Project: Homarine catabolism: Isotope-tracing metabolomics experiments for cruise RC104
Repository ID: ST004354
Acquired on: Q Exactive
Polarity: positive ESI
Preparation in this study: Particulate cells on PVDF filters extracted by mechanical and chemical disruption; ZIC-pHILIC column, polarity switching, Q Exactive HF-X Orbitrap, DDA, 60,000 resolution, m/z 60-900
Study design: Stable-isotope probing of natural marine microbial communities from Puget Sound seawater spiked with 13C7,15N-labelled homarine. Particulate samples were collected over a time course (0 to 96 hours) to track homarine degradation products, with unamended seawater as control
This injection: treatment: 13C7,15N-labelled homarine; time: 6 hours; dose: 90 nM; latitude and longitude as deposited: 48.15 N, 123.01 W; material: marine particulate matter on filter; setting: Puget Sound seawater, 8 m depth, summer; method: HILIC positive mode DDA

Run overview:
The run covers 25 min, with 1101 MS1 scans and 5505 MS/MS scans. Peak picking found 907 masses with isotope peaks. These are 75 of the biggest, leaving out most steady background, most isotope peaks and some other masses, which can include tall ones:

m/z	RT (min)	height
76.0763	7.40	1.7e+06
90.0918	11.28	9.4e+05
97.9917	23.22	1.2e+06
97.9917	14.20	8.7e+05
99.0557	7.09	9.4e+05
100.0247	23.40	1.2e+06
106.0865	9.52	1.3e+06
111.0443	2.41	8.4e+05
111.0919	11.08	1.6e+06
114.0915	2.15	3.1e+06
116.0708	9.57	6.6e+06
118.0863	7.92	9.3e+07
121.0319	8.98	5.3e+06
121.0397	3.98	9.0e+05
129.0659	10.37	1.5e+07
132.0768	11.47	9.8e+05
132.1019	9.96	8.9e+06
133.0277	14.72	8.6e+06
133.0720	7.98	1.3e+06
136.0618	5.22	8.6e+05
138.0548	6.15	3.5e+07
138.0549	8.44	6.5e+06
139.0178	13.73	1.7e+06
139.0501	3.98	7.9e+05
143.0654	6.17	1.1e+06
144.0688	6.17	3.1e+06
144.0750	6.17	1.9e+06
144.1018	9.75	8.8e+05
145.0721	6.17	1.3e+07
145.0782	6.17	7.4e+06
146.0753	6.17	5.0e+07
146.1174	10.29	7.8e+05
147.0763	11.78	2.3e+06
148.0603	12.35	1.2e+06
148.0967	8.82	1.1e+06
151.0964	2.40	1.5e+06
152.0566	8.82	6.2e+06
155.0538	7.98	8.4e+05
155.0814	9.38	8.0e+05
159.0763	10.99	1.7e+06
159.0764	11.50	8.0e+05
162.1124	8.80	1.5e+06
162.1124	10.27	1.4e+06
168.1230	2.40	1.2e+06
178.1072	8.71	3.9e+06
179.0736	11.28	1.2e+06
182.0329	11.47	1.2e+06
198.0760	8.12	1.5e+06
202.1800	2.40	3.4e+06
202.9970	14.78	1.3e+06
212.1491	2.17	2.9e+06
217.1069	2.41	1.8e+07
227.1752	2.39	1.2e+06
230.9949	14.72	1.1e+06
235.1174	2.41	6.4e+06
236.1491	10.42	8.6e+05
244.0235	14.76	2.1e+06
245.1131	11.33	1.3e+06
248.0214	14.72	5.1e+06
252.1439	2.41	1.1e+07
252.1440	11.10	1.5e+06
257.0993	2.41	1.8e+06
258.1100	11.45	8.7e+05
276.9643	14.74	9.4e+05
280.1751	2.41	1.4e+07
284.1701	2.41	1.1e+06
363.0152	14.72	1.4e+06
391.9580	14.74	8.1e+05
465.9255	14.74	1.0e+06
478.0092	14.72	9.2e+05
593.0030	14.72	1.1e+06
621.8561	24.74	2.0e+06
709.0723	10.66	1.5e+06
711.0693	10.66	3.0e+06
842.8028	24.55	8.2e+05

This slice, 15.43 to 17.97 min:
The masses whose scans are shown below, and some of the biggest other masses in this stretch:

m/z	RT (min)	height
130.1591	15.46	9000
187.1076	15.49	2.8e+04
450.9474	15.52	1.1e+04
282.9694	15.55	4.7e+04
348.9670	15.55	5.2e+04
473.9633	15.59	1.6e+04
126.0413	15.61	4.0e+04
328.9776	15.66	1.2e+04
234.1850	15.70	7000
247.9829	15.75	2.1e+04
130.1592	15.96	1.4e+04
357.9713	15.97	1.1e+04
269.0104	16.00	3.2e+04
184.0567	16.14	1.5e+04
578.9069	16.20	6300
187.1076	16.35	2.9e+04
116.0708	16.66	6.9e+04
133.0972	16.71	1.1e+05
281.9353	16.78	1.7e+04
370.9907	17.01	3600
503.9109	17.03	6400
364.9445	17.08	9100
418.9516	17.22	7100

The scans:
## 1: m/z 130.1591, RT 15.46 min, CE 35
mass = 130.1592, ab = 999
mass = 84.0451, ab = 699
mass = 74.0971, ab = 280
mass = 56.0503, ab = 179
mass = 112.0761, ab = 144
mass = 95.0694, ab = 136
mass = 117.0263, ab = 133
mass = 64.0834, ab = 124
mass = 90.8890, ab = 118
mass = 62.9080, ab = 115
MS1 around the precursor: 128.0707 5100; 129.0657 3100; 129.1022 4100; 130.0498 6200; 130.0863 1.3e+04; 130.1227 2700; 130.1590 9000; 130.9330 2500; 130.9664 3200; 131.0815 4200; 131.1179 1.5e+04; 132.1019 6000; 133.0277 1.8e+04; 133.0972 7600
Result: Best ion formula, uncertain: C8H20N+. The spectrum may be mixed.

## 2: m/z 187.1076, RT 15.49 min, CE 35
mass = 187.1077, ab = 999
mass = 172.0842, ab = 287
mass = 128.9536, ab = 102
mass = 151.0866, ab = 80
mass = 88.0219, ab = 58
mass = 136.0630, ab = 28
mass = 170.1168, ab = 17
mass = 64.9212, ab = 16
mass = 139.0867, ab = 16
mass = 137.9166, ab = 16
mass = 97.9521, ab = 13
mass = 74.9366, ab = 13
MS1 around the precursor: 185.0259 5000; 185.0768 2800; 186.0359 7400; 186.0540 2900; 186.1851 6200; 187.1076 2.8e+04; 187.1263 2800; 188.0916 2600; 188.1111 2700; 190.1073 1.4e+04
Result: Best ion formula, uncertain: C8H15N2O3+.
Structure candidates for C8H14N2O3 [M+H]+, most likely first: COC1=C(N)CC(O)(CO)CC1=N, p=30%; CN=C1CC(O)(CO)CC(N)=C1O (in silico), p=5%; other, p=65%
Assigned peaks: 139.0867 C7H11N2O+; 151.0866 C8H11N2O+; 187.1077 C8H15N2O3+ precursor

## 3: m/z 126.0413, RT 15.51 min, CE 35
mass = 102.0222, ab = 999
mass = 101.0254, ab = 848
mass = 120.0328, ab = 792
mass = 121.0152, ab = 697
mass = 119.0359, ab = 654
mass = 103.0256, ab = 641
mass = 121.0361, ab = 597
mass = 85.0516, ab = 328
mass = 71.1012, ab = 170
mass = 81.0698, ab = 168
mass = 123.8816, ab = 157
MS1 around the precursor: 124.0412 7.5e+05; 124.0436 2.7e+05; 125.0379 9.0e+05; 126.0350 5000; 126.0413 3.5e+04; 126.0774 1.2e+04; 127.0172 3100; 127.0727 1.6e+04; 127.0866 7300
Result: No confident match or formula.

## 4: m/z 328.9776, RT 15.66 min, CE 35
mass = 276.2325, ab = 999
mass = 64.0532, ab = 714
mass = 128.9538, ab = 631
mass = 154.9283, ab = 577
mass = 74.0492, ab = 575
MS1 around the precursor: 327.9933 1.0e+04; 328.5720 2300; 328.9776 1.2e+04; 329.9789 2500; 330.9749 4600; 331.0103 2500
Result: Likely inorganic or metal-containing ion. A better scan would help confirm this.

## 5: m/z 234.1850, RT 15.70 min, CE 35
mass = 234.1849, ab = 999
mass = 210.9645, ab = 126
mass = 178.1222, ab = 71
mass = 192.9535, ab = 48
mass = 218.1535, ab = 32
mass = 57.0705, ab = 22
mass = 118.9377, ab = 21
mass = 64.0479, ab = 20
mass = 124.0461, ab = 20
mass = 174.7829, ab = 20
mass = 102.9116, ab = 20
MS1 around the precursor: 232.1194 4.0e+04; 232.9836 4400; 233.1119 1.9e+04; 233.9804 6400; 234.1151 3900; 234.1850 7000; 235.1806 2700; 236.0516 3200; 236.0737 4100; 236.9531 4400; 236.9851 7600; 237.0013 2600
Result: Best ion formula, uncertain: C15H24NO+. The spectrum may be mixed.

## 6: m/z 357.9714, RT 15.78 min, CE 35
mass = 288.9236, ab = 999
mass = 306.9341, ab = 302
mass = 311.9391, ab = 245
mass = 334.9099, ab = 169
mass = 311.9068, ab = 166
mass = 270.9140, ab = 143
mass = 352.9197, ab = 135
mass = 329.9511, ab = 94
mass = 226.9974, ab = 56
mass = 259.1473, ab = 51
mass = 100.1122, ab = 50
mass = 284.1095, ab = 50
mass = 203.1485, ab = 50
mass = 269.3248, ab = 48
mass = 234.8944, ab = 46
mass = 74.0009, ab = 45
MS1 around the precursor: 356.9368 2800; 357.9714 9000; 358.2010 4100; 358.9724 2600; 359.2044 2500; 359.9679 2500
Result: Likely inorganic or metal-containing ion.

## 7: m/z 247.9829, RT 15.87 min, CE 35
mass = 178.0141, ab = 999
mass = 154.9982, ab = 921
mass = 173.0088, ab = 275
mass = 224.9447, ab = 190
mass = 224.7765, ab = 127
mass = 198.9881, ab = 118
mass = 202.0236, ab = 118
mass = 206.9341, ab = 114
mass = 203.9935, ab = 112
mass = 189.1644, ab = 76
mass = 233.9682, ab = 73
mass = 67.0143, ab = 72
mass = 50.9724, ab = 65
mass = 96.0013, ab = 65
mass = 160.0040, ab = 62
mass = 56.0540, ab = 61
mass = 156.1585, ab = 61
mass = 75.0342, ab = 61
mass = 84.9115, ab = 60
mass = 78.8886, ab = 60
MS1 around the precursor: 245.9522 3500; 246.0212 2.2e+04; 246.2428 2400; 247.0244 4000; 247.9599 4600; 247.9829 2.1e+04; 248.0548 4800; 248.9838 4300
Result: Precursor loses CO2 to 203.9935. By mass alone: 173.0088 C6H5O6+.

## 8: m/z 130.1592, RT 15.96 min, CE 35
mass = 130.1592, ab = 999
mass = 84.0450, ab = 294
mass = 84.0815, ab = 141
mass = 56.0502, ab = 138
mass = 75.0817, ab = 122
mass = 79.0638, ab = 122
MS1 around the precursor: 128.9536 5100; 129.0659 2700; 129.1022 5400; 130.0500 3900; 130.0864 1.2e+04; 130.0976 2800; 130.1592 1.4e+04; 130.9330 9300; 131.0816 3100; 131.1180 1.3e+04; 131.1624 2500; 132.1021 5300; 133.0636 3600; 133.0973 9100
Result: Best ion formula, uncertain: C8H20N+. This spectrum alone may not be enough to confirm it. The spectrum may be mixed.

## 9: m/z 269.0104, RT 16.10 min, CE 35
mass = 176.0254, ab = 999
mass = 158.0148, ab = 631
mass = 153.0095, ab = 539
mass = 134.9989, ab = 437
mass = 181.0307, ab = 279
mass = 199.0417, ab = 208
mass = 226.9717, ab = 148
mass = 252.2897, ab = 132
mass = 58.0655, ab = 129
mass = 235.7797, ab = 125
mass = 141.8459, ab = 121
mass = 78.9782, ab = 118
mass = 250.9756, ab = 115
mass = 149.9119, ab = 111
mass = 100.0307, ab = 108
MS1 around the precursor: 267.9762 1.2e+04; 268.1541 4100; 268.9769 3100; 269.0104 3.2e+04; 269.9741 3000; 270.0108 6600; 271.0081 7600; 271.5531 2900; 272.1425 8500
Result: Likely metal adduct ion.

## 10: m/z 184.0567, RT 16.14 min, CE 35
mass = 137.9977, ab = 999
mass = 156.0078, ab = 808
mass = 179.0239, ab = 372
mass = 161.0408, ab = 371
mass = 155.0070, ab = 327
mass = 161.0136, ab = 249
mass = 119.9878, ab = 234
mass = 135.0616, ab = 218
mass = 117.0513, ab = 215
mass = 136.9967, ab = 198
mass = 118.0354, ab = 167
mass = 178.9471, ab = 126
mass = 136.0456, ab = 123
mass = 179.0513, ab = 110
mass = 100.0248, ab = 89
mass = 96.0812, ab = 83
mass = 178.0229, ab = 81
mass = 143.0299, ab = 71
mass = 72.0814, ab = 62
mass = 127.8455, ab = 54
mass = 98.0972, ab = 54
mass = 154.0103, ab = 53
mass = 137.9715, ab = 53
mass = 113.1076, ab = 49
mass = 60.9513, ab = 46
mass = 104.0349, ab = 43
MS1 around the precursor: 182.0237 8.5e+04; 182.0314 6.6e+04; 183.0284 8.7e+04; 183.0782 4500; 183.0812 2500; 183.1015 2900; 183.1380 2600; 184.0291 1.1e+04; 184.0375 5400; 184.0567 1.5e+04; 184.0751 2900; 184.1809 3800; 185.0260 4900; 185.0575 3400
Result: No annotation. The spectrum may be mixed.

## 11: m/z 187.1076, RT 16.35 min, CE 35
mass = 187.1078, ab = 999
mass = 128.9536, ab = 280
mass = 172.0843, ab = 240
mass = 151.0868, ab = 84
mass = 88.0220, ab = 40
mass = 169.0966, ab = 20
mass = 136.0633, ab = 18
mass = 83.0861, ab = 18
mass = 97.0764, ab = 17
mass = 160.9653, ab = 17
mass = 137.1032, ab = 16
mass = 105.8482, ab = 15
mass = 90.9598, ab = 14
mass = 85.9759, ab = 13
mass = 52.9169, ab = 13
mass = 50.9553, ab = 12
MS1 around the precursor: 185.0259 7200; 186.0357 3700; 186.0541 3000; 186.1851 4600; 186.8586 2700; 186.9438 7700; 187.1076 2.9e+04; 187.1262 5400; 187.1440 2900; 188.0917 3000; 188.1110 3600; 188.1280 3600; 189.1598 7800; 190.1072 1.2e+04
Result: Best ion formula, uncertain: C8H15N2O3+.
Structure candidates for C8H14N2O3 [M+H]+, most likely first: COC1=C(N)CC(O)(CO)CC1=N, p=30%; CN=C1CC(O)(CO)CC(N)=C1O (in silico), p=5%; other, p=65%
Assigned peaks: 83.0861 C6H11+; 97.0764 C5H9N2+; 151.0868 C8H11N2O+; 169.0966 C8H13N2O2+; 187.1078 C8H15N2O3+ precursor

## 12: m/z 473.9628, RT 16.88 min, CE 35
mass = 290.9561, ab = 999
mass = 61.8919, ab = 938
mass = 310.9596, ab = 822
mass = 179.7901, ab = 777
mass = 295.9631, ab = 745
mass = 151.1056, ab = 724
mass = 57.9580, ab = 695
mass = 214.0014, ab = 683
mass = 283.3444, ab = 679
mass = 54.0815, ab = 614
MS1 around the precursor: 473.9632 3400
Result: Likely inorganic or metal-containing ion.

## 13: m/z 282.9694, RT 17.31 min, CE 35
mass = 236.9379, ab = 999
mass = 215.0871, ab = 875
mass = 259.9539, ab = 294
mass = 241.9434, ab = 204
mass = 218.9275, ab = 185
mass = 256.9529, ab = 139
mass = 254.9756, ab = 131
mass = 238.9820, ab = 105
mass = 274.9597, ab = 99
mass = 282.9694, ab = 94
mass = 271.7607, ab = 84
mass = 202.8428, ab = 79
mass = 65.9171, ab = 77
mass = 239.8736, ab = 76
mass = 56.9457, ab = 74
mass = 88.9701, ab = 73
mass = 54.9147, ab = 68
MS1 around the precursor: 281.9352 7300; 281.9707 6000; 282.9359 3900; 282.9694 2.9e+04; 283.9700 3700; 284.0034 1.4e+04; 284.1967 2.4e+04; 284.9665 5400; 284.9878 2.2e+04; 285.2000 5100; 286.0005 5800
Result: Likely inorganic or metal-containing ion.

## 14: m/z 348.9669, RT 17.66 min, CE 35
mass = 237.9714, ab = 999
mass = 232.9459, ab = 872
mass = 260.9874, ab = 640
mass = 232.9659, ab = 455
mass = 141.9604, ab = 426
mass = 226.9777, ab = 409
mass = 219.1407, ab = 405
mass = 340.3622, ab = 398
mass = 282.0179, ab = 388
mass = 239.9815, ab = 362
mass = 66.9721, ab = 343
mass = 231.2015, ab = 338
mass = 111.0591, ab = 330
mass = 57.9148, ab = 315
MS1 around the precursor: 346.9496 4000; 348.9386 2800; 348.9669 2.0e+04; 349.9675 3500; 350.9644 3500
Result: Likely inorganic or metal-containing ion.

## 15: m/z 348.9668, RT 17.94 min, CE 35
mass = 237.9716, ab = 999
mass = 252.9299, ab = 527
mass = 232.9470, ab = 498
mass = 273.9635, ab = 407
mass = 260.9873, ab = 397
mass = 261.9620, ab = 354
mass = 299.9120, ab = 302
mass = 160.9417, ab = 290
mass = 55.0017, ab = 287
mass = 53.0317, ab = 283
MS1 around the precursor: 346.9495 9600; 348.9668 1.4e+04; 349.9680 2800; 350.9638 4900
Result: Likely inorganic or metal-containing ion.

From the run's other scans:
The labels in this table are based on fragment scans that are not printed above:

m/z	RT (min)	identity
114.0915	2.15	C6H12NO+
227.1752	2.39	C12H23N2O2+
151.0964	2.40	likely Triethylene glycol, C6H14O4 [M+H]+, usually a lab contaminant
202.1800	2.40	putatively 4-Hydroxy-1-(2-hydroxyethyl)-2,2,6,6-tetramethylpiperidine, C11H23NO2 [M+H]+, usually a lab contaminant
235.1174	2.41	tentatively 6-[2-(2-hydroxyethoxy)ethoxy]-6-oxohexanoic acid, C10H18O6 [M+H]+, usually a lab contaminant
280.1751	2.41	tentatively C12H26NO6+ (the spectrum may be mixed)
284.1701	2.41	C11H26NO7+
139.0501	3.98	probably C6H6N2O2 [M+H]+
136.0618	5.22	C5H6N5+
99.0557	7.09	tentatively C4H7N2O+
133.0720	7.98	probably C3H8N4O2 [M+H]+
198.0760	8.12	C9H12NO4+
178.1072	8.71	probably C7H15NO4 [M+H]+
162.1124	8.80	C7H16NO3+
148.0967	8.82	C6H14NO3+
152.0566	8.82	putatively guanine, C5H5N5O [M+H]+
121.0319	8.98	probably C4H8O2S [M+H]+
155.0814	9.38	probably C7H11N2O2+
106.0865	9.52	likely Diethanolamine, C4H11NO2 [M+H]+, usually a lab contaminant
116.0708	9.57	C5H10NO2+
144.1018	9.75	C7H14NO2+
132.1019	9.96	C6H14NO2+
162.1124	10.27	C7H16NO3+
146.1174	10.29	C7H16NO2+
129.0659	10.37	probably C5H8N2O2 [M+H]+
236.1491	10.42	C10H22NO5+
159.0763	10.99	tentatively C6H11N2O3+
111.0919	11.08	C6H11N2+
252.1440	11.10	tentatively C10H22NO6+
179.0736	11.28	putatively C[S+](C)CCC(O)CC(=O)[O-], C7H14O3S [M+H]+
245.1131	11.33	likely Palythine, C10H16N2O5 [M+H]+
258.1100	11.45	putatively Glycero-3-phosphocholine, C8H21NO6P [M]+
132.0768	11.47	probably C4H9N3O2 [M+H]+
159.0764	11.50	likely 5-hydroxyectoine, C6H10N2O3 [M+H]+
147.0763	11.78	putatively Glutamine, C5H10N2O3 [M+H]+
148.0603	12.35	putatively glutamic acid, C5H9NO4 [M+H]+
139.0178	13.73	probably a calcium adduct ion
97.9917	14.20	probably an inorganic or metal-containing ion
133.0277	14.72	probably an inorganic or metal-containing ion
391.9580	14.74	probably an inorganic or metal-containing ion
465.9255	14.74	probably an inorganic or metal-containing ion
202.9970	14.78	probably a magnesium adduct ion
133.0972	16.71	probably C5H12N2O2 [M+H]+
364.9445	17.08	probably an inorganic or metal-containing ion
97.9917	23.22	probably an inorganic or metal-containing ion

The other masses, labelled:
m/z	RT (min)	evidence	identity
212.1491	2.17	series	likely a PEG-type polymer or detergent, in a series 44.026 Da apart in neutral mass
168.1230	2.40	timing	probably [M+NH4]+ of the molecule that gives 151.0964 (likely Triethylene glycol), usually a lab contaminant
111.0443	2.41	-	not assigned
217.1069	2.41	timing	probably [M+H-H2O]+ of the molecule that gives 235.1174 (C10H18O6), usually a lab contaminant
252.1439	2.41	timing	probably [M+NH4]+ of the molecule that gives 235.1174 (C10H18O6), usually a lab contaminant
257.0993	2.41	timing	probably [M+Na]+ of the molecule that gives 235.1174 (C10H18O6), usually a lab contaminant
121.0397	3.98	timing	probably [M+H-H2O]+ of the molecule that gives 139.0501 (C6H6N2O2)
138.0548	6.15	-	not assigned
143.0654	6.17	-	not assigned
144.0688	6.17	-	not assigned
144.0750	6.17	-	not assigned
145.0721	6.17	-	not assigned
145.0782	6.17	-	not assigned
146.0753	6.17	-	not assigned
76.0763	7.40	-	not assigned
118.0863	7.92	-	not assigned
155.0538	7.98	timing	probably [M+Na]+ of the molecule that gives 133.0720 (C3H8N4O2)
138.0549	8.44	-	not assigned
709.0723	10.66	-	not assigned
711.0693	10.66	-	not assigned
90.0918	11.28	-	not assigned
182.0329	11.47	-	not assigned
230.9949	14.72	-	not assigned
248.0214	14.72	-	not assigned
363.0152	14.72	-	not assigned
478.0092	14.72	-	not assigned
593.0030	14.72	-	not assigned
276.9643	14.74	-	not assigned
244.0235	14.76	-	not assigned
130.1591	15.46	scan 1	tentatively C8H20N+ (the spectrum may be mixed)
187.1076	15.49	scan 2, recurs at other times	tentatively C8H15N2O3+ (perhaps background, or a peak's tail)
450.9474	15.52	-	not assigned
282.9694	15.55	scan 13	probably an inorganic or metal-containing ion
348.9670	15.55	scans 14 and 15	probably an inorganic or metal-containing ion
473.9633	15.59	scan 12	probably an inorganic or metal-containing ion
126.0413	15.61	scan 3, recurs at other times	not assigned (perhaps background, or a peak's tail)
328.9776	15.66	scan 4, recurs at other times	probably an inorganic or metal-containing ion (perhaps background, or a peak's tail)
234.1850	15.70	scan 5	tentatively C15H24NO+ (the spectrum may be mixed)
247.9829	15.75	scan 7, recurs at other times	not assigned (perhaps background, or a peak's tail)
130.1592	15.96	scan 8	tentatively C8H20N+ (the spectrum may be mixed)
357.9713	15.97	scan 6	probably an inorganic or metal-containing ion
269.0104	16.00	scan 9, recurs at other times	probably a metal adduct ion (perhaps background, or a peak's tail)
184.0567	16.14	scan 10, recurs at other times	not assigned (perhaps background, or a peak's tail)
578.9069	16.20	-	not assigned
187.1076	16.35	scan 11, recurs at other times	tentatively C8H15N2O3+ (perhaps background, or a peak's tail)
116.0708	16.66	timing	probably [M+H-NH3]+ of the molecule that gives 133.0972 (C5H12N2O2)
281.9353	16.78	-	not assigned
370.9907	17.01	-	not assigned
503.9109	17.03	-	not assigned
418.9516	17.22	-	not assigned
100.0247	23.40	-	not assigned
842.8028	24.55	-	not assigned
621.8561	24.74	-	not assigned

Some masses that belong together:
- At 2.40 min, 2 masses probably come from one molecule, likely Triethylene glycol (C6H14O4), usually a lab contaminant: 151.0964 [M+H]+ and 168.1230 [M+NH4]+.
- At 2.41 min, 4 masses probably come from one molecule, tentatively 6-[2-(2-hydroxyethoxy)ethoxy]-6-oxohexanoic acid (C10H18O6), usually a lab contaminant: 235.1174 [M+H]+, 257.0993 [M+Na]+, 252.1439 [M+NH4]+ and 217.1069 [M+H-H2O]+.
- At 3.98 min, 2 masses probably come from one molecule, C6H6N2O2: 139.0501 [M+H]+ and 121.0397 [M+H-H2O]+.
- At 7.98 min, 2 masses probably come from one molecule, C3H8N4O2: 133.0720 [M+H]+ and 155.0538 [M+Na]+.
- At 16.71 min, 2 masses probably come from one molecule, C5H12N2O2: 133.0972 [M+H]+ and 116.0708 [M+H-NH3]+.